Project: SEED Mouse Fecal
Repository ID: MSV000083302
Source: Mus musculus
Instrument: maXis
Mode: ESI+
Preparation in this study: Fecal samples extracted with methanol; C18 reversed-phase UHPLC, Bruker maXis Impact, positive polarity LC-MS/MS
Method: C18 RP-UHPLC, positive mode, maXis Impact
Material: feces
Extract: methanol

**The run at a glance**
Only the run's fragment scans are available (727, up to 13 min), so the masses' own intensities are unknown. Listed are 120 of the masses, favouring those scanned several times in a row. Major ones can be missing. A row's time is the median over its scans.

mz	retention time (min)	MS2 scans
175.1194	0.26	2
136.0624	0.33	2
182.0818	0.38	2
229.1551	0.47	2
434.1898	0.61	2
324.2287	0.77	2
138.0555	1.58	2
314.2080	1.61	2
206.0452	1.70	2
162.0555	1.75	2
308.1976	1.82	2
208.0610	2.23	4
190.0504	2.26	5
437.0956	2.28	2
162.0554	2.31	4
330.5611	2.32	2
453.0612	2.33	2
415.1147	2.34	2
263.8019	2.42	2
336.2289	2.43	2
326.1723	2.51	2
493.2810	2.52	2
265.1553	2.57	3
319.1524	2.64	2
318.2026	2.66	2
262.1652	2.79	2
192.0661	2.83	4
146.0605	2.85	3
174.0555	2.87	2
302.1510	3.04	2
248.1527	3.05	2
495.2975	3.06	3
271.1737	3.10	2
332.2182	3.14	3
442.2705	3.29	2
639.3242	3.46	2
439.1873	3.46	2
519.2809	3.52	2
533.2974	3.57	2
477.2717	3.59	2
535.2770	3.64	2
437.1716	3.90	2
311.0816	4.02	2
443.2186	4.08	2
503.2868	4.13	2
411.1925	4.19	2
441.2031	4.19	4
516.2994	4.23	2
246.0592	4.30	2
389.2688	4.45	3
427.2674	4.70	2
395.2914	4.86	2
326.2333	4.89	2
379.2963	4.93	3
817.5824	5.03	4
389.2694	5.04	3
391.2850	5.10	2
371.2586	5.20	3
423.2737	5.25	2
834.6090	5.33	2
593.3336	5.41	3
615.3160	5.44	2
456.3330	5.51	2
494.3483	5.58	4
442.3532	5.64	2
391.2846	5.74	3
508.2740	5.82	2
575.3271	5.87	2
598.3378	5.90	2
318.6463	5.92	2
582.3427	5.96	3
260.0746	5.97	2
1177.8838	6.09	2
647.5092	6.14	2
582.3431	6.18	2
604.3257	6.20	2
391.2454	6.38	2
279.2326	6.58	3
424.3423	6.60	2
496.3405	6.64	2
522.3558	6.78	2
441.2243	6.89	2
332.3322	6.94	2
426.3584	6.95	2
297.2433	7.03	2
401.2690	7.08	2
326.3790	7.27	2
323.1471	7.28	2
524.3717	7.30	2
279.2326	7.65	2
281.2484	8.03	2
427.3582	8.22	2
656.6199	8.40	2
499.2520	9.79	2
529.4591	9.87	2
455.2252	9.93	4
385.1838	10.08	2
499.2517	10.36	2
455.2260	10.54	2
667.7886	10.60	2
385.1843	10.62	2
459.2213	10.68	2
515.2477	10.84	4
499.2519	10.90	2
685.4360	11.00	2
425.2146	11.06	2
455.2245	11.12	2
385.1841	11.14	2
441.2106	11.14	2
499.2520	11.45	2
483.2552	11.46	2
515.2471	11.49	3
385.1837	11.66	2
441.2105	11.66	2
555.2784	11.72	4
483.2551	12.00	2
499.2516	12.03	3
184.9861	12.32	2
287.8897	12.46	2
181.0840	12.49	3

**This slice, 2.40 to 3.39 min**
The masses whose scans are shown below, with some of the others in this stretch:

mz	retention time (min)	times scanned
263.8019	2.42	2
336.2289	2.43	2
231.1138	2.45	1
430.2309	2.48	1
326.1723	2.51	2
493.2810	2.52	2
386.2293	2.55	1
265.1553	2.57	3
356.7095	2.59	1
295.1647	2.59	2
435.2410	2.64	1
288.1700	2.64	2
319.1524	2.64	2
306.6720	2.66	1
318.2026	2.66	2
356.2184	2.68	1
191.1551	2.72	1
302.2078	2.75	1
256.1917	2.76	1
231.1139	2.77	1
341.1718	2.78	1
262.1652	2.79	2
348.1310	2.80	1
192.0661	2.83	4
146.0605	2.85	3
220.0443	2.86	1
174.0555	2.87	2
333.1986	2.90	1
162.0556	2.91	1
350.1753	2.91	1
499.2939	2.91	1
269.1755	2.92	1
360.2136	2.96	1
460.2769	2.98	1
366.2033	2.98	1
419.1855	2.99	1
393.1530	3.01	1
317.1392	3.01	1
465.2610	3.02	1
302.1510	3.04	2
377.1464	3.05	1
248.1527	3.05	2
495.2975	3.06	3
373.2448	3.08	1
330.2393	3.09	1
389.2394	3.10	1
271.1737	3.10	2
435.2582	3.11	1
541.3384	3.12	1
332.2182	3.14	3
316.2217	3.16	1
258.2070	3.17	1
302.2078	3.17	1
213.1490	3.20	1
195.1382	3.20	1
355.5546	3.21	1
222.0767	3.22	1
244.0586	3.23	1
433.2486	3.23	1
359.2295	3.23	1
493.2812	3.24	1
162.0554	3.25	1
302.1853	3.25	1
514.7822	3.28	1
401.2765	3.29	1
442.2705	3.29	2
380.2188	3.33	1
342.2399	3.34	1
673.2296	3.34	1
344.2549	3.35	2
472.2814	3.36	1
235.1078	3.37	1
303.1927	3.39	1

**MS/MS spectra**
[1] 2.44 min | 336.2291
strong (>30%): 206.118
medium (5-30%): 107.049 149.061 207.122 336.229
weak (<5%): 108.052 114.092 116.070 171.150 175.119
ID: C18H30N3O3+; most likely C18H29N3O3 as [M+H]+. No structure assigned. (p = 0.97). Likely class: Phenols.
Structure candidates for C18H29N3O3 [M+H]+, most likely first:
CC(=O)NCCCCNCCCNC(=O)CCc1ccc(O)cc1 (in silico) (0.22)
none of these (0.78)
Peak assignments:
336.229: C18H30N3O3+ (precursor)
206.118: C12H16NO2+
171.150: C9H19N2O+
149.061: C9H9O2+
107.049: C7H7O+

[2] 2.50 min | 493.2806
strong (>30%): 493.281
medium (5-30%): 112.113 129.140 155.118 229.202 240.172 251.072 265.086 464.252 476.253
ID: Tentatively O=C1C2c3cc(ccc3OC2c2ccc(O)cc2)C2CC(O)=NCCCN1CCCCNCCCN2 or a related isomer (C28H36N4O4, [M+H]+). (p = 0.51).
Structure candidates for C28H36N4O4 [M+H]+, most likely first:
O=C1C2c3cc(ccc3OC2c2ccc(O)cc2)C2CC(O)=NCCCN1CCCCNCCCN2 (0.42)
O=C1CC2NCCCNCCCCN(CCCN1)C(=O)C1c3c(cccc32)OC1c1ccc(O)cc1 (0.13)
O=C1CC2NCCCNCCCCN(CCCN1)C(=O)C=Cc1ccc(O)c(c1)Oc1ccc2cc1 (0.06)
none of these (0.39)
Peak assignments:
493.281: C28H37N4O4+ (precursor)
265.086: C15H11N3O2+•
251.072: C16H11O3+
240.172: C12H22N3O2+
155.118: C8H15N2O+
112.113: C7H14N+

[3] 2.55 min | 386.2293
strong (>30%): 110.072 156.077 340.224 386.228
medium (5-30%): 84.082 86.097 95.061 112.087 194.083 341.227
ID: Tentative composition C18H32N3O6+. (p = 0.87). Likely class: Carboxylic acids and derivatives. A better scan would help confirm this.
Peak assignments:
386.228: C18H32N3O6+ (precursor)
340.224: C17H30N3O4+
194.083: C10H12NO3+
156.077: C6H10N3O2+
112.087: C5H10N3+
110.072: C5H8N3+
95.061: C5H7N2+
86.097: C5H12N+
84.082: C5H10N+

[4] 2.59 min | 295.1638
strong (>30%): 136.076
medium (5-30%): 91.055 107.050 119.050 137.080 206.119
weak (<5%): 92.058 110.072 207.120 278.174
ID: Small ions: 107.050 C7H7O+, 91.055 C7H7+.

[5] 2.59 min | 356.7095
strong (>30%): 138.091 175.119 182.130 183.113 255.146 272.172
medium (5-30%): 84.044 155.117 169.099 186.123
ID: Small ions: 84.044 C4H6NO+. Commonly read as 84.044 (glutamate or glutamine fragment), though other structures fit.

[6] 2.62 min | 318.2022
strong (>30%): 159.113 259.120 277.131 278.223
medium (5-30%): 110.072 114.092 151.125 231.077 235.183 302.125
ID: Tentative composition C14H28N3O5+. A better scan would help confirm this. Much of the strong signal is not assigned to this ion.

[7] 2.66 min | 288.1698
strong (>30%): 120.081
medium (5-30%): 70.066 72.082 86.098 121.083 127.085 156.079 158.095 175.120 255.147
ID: Small ions: 120.081 C8H10N+, 70.066 C4H8N+. Commonly read as 120.081 (phenylalanine immonium), 70.066 (proline immonium), though other structures fit.

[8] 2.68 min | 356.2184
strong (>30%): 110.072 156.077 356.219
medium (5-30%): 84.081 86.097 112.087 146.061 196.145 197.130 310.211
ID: Tentative composition C17H30N3O5+. A better scan would help confirm this. (p = 0.74).
Peak assignments:
356.219: C17H30N3O5+ (precursor)
197.130: C10H17N2O2+
196.145: C10H18N3O+
156.077: C6H10N3O2+
146.061: C9H8NO+
112.087: C5H10N3+
110.072: C5H8N3+
86.097: C5H12N+
84.081: C5H10N+

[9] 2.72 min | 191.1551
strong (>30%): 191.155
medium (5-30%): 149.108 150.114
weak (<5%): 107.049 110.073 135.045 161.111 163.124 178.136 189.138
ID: Composition C12H19N2+; not identified further. A better scan would help confirm this. (p = 0.97).
Peak assignments:
191.155: C12H19N2+ (precursor)
163.124: C10H15N2+
149.108: C9H13N2+

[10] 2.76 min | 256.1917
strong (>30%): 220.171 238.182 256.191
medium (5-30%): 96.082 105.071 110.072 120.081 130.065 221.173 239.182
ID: C14H26NO3+; most likely C14H25NO3 as [M+H]+. No structure assigned. (p = 0.88).
Peak assignments:
256.191: C14H26NO3+ (precursor)
238.182: C14H24NO2+
220.171: C14H22NO+
120.081: C8H10N+
105.071: C8H9+
96.082: C6H10N+

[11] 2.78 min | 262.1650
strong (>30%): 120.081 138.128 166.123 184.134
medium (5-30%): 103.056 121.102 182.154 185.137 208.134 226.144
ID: C12H24NO5+; most likely C12H23NO5 as [M+H]+. No structure assigned. (p = 0.98).
Peak assignments:
226.144: C12H20NO3+
208.134: C12H18NO2+
184.134: C10H18NO2+
182.154: C11H20NO+
166.123: C10H16NO+
138.128: C9H16N+
121.102: C9H13+
120.081: C8H10N+

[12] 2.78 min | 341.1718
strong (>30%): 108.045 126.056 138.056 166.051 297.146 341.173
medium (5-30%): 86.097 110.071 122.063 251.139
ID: Likely metal adduct ion. (p = 0.56)

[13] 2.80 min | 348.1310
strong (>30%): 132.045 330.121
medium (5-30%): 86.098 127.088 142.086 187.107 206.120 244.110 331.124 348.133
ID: Formula only (level 4): C15H17N5O5, [M+H]+.
Peak assignments:
348.133: C15H18N5O5+ (precursor)
330.121: C15H16N5O4+
244.110: C13H14N3O2+
142.086: C7H12NO2+
132.045: C8H6NO+
127.088: C6H11N2O+
86.098: C5H12N+

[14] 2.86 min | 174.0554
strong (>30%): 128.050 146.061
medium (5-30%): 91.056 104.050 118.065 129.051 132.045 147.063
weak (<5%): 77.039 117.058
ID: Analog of (2-oxo-2,3-dihydro-1H-indol-3-yl)acetic acid (O=C(O)CC1C(=O)Nc2ccccc21); mass difference -18.0106, -H2O. 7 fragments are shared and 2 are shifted. That gives C10H8NO2+. Most simply water lost: an anhydro form, or an in-source dehydration ion of the same compound, position undetermined.
Peak assignments:
146.061: C9H8NO+
132.045: C8H6NO+
128.050: C9H6N+
118.065: C8H8N+
104.050: C7H6N+
77.039: C6H5+

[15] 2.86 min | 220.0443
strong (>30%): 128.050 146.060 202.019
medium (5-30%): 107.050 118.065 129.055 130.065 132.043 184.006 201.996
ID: Small ions: 128.050 C9H6N+, 118.065 C8H8N+.

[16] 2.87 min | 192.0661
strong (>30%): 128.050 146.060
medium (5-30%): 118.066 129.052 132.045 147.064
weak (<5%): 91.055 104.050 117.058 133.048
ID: Putatively (2-oxo-2,3-dihydro-1H-indol-3-yl)acetic acid (C10H9NO3, [M+H]+): O=C(O)CC1C(=O)Nc2ccccc21. (Organoheterocyclic compounds / Indoles and derivatives).
Peak assignments:
146.060: C9H8NO+
132.045: C8H6NO+
128.050: C9H6N+
118.066: C8H8N+
104.050: C7H6N+
91.055: C7H7+ benzyl/tropylium

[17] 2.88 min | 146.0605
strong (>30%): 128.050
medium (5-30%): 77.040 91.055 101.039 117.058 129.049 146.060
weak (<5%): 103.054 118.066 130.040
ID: Composition C9H8NO+; not identified further. (p = 1.00). Likely class: Isoquinolines and derivatives. Possibly formed in the source.
Peak assignments:
146.060: C9H8NO+ (precursor)
128.050: C9H6N+
101.039: C8H5+
91.055: C7H7+

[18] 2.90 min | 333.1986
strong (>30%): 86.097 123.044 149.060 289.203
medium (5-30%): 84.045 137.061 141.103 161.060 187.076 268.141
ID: Small ions: 141.103 C7H13N2O+, 86.097 C5H12N+, 84.045 C4H6NO+. Commonly read as 86.097 (leucine or isoleucine immonium), 84.045 (glutamate or glutamine fragment), though other structures fit.

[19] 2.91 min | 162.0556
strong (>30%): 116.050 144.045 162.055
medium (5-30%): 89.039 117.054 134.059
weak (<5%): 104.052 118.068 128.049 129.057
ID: C9H8NO2+; most likely C9H7NO2 as [M+H]+. No structure assigned. (p = 0.99). Likely class: Quinolines and derivatives.
Peak assignments:
162.055: C9H8NO2+ (precursor)
144.045: C9H6NO+
116.050: C8H6N+
89.039: C7H5+

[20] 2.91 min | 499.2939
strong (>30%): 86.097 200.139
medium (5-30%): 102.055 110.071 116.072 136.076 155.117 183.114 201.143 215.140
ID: Small ions: 136.076 C8H10NO+, 110.071 C5H8N3+, 102.055 C4H8NO2+, 86.097 C5H12N+. Commonly read as 136.076 (tyrosine immonium), 110.071 (histidine immonium), 86.097 (leucine or isoleucine immonium), though other structures fit.

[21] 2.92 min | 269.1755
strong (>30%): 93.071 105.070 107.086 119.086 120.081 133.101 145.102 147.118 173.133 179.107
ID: Small ions: 147.118 C11H15+, 133.101 C10H13+, 120.081 C8H10N+, 119.086 C9H11+, 107.086 C8H11+, 105.070 C8H9+, 93.071 C7H9+. Commonly read as 120.081 (phenylalanine immonium), though other structures fit.

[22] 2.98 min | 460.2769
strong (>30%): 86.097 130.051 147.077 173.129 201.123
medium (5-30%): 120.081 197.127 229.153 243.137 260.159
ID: C20H38N5O7+; most likely C20H37N5O7 as [M+H]+. No structure assigned. (p = 0.89).
Peak assignments:
243.137: C14H17N3O+•
201.123: C9H17N2O3+
197.127: C8H15N5O+•
173.129: C8H17N2O2+
147.077: C5H11N2O3+
130.051: C5H8NO3+
120.081: C8H10N+
86.097: C5H12N+

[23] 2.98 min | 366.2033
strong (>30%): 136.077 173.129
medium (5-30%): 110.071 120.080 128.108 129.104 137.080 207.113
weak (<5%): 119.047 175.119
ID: C18H28N3O5+; most likely C18H27N3O5 as [M+H]+. No structure assigned. (p = 0.98).
Structure candidates for C18H27N3O5 [M+H]+, most likely first:
Ala-Tyr-Leu, CC(C)CC(NC(=O)C(Cc1ccc(O)cc1)NC(=O)C(C)N)C(=O)O (0.05)
Ala-Tyr-Ile, CCC(C)C(NC(=O)C(Cc1ccc(O)cc1)NC(=O)C(C)N)C(=O)O (0.04)
Tyr-Ala-Leu, CC(C)CC(NC(=O)C(C)NC(=O)C(N)Cc1ccc(O)cc1)C(=O)O (0.04)
none of these (0.87)
Peak assignments:
207.113: C11H15N2O2+
173.129: C8H17N2O2+
136.077: C8H10NO+
129.104: C6H13N2O+
128.108: C7H14NO+
110.071: C5H8N3+

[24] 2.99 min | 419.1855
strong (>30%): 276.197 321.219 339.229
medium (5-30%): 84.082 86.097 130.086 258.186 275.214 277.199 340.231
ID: Losses from the precursor: SO3 to 339.229. Small ions: 86.097 C5H12N+. Commonly read as 86.097 (leucine or isoleucine immonium), though other structures fit.

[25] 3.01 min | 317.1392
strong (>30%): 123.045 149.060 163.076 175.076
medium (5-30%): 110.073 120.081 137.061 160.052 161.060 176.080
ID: Small ions: 137.061 C8H9O2+, 120.081 C8H10N+. Commonly read as 120.081 (phenylalanine immonium), though other structures fit.

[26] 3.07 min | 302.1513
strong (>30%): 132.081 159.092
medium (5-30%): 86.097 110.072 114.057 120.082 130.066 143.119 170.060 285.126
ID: Likely trp-pro, NC(Cc1c[nH]c2ccccc12)C(=O)N1CCCC1C(=O)O or a close isomer (C16H19N3O3, [M+H]+). (p = 0.74).
Peak assignments:
170.060: C11H8NO+
159.092: C10H11N2+
143.119: C7H15N2O+
132.081: C9H10N+
130.066: C9H8N+
120.082: C8H10N+
110.072: C5H8N3+
86.097: C5H12N+

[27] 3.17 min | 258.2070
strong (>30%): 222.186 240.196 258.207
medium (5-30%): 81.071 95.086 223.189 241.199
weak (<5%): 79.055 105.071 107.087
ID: C14H28NO3+; most likely C14H27NO3 as [M+H]+. No structure assigned. (p = 0.92).
Structure candidates for C14H27NO3 [M+H]+, most likely first:
CC1NC(CCCCCCCC(=O)O)CCC1O (0.21)
none of these (0.79)
Peak assignments:
258.207: C14H28NO3+ (precursor)
240.196: C14H26NO2+
222.186: C14H24NO+
95.086: C7H11+
81.071: C6H9+

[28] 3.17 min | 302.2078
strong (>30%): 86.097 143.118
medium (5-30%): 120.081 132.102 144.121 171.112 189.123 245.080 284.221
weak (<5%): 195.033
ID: C14H28N3O4+; most likely C14H27N3O4 as [M+H]+. No structure assigned. (p = 0.95).
Structure candidates for C14H27N3O4 [M+H]+, most likely first:
Gly-Ile-Ile, CCC(C)C(NC(=O)C(NC(=O)CN)C(C)CC)C(=O)O (0.17)
Gly-Leu-Ile, CCC(C)C(NC(=O)C(CC(C)C)NC(=O)CN)C(=O)O (0.05)
Gly-Ile-Leu, CCC(C)C(NC(=O)CN)C(=O)NC(CC(C)C)C(=O)O (0.04)
none of these (0.74)
Peak assignments:
143.118: C7H15N2O+
132.102: C6H14NO2+
120.081: C8H10N+
86.097: C5H12N+

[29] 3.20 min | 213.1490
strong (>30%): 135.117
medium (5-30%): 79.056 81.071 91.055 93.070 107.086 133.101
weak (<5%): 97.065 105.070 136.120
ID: Composition C12H21O3+; not identified further. (p = 1.00).
Structure candidates for C12H20O3 [M+H]+, most likely first:
Dihydrojasmonic Acid, CCCCCC1C(=O)CCC1CC(=O)O (0.19)
none of these (0.81)
Peak assignments:
135.117: C10H15+
133.101: C10H13+
107.086: C8H11+
97.065: C6H9O+
93.070: C7H9+
91.055: C7H7+
81.071: C6H9+
79.056: C6H7+

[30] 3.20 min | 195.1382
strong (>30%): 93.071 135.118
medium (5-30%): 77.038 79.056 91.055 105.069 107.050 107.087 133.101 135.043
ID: Composition C12H19O2+; not identified further. A better scan would help confirm this. (p = 0.98).
Peak assignments:
135.118: C10H15+
133.101: C10H13+
107.087: C8H11+
107.050: C7H7O+
93.071: C7H9+
91.055: C7H7+
77.038: C6H5+

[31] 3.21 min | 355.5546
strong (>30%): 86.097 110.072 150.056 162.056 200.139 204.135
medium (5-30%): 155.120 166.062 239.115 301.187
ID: Small ions: 110.072 C5H8N3+, 86.097 C5H12N+. Commonly read as 110.072 (histidine immonium), 86.097 (leucine or isoleucine immonium), though other structures fit.

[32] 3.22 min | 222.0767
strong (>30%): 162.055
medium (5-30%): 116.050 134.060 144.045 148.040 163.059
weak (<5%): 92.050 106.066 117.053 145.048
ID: C11H12NO4+; most likely C11H11NO4 as [M+H]+. No structure assigned. (p = 0.98). Likely class: Indoles and derivatives.
Structure candidates for C11H11NO4 [M+H]+, most likely first:
3,5-dihydroxy-3-(2-oxopropyl)-1H-indol-2-one, CC(=O)CC1(O)C(=O)Nc2ccc(O)cc21 (0.22)
Methyl 5-hydroxyoxindole-3-acetate, COC(=O)CC1C(=O)Nc2ccc(O)cc21 (0.16)
(7-hydroxy-2-oxo-3,4-dihydro-1H-quinolin-3-yl) acetate, CC(=O)OC1Cc2ccc(O)cc2NC1=O (0.03)
none of these (0.59)
Peak assignments:
162.055: C9H8NO2+
148.040: C8H6NO2+
144.045: C9H6NO+
134.060: C8H8NO+
116.050: C8H6N+

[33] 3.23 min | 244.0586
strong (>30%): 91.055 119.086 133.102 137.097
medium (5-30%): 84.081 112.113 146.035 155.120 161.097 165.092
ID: Comes out with scan 32, and together they fit one molecule, C11H11NO4, as [M+H]+ there and [M+Na]+ here. That would make the ion C11H11NNaO4+.
Peak assignments:
146.035: C7H7NaO2+•
119.086: C9H11+
91.055: C7H7+

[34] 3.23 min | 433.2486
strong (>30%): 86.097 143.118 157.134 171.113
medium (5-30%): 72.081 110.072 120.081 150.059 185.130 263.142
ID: C19H37N4O5S+; most likely C19H36N4O5S as [M+H]+. No structure assigned. (p = 0.97).
Peak assignments:
185.130: C9H17N2O2+
171.113: C8H15N2O2+
157.134: C8H17N2O+
150.059: C5H12NO2S+
143.118: C7H15N2O+
120.081: C8H10N+
110.072: C5H8N3+
86.097: C5H12N+
72.081: C4H10N+

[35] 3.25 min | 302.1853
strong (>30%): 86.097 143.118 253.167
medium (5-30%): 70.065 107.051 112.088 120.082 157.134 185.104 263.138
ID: Small ions: 157.134 C8H17N2O+, 143.118 C7H15N2O+, 86.097 C5H12N+, 70.065 C4H8N+. Commonly read as 86.097 (leucine or isoleucine immonium), 70.065 (proline immonium), though other structures fit.

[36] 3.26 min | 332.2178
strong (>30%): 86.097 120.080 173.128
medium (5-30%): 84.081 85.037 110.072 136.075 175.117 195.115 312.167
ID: Composition C15H30N3O5+; not identified further. A better scan would help confirm this.

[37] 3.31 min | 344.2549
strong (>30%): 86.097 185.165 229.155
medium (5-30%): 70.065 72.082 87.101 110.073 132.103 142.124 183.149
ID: C17H34N3O4+; most likely C17H33N3O4 as [M+H]+. No structure assigned. (p = 0.93).
Peak assignments:
229.155: C11H21N2O3+
185.165: C10H21N2O+
183.149: C10H19N2O+
110.073: C5H8N3+
86.097: C5H12N+
72.082: C4H10N+
70.065: C4H8N+

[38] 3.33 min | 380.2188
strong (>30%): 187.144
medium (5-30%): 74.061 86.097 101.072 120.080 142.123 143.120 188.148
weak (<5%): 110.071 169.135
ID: C19H30N3O5+; most likely C19H29N3O5 as [M+H]+. No structure assigned. (p = 0.98). Likely class: Polypeptides.
Structure candidates for C19H29N3O5 [M+H]+, most likely first:
Thr-Ile-Phe, CCC(C)C(NC(=O)C(N)C(C)O)C(=O)NC(Cc1ccccc1)C(=O)O (0.44)
Thr-Leu-Phe, CC(C)CC(NC(=O)C(N)C(C)O)C(=O)NC(Cc1ccccc1)C(=O)O (0.07)
none of these (0.49)
Peak assignments:
187.144: C9H19N2O2+
169.135: C9H17N2O+
142.123: C8H16NO+
120.080: C8H10N+
101.072: C4H9N2O+
86.097: C5H12N+
74.061: C3H8NO+

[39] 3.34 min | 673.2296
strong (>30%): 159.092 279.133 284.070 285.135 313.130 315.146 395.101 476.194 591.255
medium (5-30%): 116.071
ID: C30H37N6O10S+; most likely C30H36N6O10S as [M+H]+. No structure assigned. (p = 0.91).
Peak assignments:
159.092: C10H11N2+
116.071: C5H10NO2+

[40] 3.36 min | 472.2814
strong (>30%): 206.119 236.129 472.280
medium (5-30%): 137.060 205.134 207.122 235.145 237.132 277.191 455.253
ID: C26H38N3O5+; most likely C26H37N3O5 as [M+H]+. No structure assigned. (p = 0.93).
Structure candidates for C26H37N3O5 [M+H]+, most likely first:
COc1cc(CCC(=O)NCCCN(CCCCN)C(=O)CCc2ccc(O)cc2)ccc1O (in silico) (0.12)
COc1cc(CCC(=O)N(CCCCN)CCCNC(=O)CCc2ccc(O)cc2)ccc1O (in silico) (0.05)
none of these (0.83)
Peak assignments:
472.280: C26H38N3O5+ (precursor)
236.129: C13H18NO3+
235.145: C13H19N2O2+
206.119: C12H16NO2+
205.134: C12H17N2O+
137.060: C8H9O2+

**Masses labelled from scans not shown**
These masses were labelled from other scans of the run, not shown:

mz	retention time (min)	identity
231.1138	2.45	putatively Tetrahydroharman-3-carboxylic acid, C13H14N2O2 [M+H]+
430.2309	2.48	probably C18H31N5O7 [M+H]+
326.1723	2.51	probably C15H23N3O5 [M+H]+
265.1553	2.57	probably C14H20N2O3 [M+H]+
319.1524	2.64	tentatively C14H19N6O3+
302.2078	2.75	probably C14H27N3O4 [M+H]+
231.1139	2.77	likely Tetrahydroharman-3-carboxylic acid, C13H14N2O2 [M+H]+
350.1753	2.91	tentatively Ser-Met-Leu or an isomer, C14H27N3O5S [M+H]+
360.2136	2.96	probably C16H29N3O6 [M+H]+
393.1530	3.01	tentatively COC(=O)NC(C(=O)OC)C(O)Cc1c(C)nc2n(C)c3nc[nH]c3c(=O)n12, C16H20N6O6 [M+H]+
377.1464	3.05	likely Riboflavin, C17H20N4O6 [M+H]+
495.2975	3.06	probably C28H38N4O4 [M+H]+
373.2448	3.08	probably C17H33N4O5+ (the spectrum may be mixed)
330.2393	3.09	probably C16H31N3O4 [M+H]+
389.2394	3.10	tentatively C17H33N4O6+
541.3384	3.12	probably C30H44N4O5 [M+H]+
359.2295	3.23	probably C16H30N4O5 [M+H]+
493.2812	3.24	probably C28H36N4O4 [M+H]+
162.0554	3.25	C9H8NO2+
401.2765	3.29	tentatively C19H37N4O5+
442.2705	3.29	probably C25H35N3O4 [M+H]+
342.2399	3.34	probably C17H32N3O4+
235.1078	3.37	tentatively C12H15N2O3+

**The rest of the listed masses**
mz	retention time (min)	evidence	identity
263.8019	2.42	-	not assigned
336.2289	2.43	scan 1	probably C18H29N3O3 [M+H]+
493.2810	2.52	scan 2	tentatively O=C1C2c3cc(ccc3OC2c2ccc(O)cc2)C2CC(O)=NCCCN1CCCCNCCCN2 or an isomer, C28H36N4O4 [M+H]+
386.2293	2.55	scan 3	tentatively C18H32N3O6+
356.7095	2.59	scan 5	not assigned
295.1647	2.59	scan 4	not assigned
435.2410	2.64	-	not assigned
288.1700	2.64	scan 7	not assigned
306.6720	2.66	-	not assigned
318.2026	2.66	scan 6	tentatively C14H28N3O5+ (the spectrum may be mixed)
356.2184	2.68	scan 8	tentatively C17H30N3O5+
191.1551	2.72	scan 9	probably C12H19N2+
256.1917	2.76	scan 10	probably C14H25NO3 [M+H]+
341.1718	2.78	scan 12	probably a metal adduct ion
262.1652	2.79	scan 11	probably C12H23NO5 [M+H]+
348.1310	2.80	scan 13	probably C15H17N5O5 [M+H]+
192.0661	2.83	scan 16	putatively (2-oxo-2,3-dihydro-1H-indol-3-yl)acetic acid, C10H9NO3 [M+H]+
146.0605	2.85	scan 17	C9H8NO+
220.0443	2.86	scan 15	not assigned
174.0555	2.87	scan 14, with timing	probably [M+H-H2O]+ of the molecule that gives 192.0661 (putatively (2-oxo-2,3-dihydro-1H-indol-3-yl)acetic acid)
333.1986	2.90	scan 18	not assigned
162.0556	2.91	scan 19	probably C9H7NO2 [M+H]+
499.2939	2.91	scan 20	not assigned
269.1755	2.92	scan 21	not assigned
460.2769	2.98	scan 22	probably C20H37N5O7 [M+H]+
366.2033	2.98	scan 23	probably C18H27N3O5 [M+H]+
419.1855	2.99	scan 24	not assigned
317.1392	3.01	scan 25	not assigned
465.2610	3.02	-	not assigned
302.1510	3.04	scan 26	likely trp-pro or an isomer, C16H19N3O3 [M+H]+
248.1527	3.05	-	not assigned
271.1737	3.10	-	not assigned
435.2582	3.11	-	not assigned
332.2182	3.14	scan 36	probably C15H30N3O5+
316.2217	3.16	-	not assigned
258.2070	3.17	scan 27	probably C14H27NO3 [M+H]+
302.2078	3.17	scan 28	probably C14H27N3O4 [M+H]+
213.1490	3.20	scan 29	C12H21O3+
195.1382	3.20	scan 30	probably C12H19O2+
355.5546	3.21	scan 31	not assigned
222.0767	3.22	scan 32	probably C11H11NO4 [M+H]+
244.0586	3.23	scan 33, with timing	probably [M+Na]+ of the molecule that gives 222.0767 (C11H11NO4)
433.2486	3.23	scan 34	probably C19H36N4O5S [M+H]+
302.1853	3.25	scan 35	not assigned
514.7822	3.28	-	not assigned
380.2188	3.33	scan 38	probably C19H29N3O5 [M+H]+
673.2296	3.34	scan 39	probably C30H36N6O10S [M+H]+
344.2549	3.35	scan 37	probably C17H33N3O4 [M+H]+
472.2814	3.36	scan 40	probably C26H37N3O5 [M+H]+
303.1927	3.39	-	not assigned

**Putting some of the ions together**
- At 2.83 min, 2 masses probably come from one molecule, putatively (2-oxo-2,3-dihydro-1H-indol-3-yl)acetic acid (C10H9NO3): 192.0661 [M+H]+ and 174.0555 [M+H-H2O]+.
- At 3.22 min, 2 masses probably come from one molecule, C11H11NO4: 222.0767 [M+H]+ and 244.0586 [M+Na]+.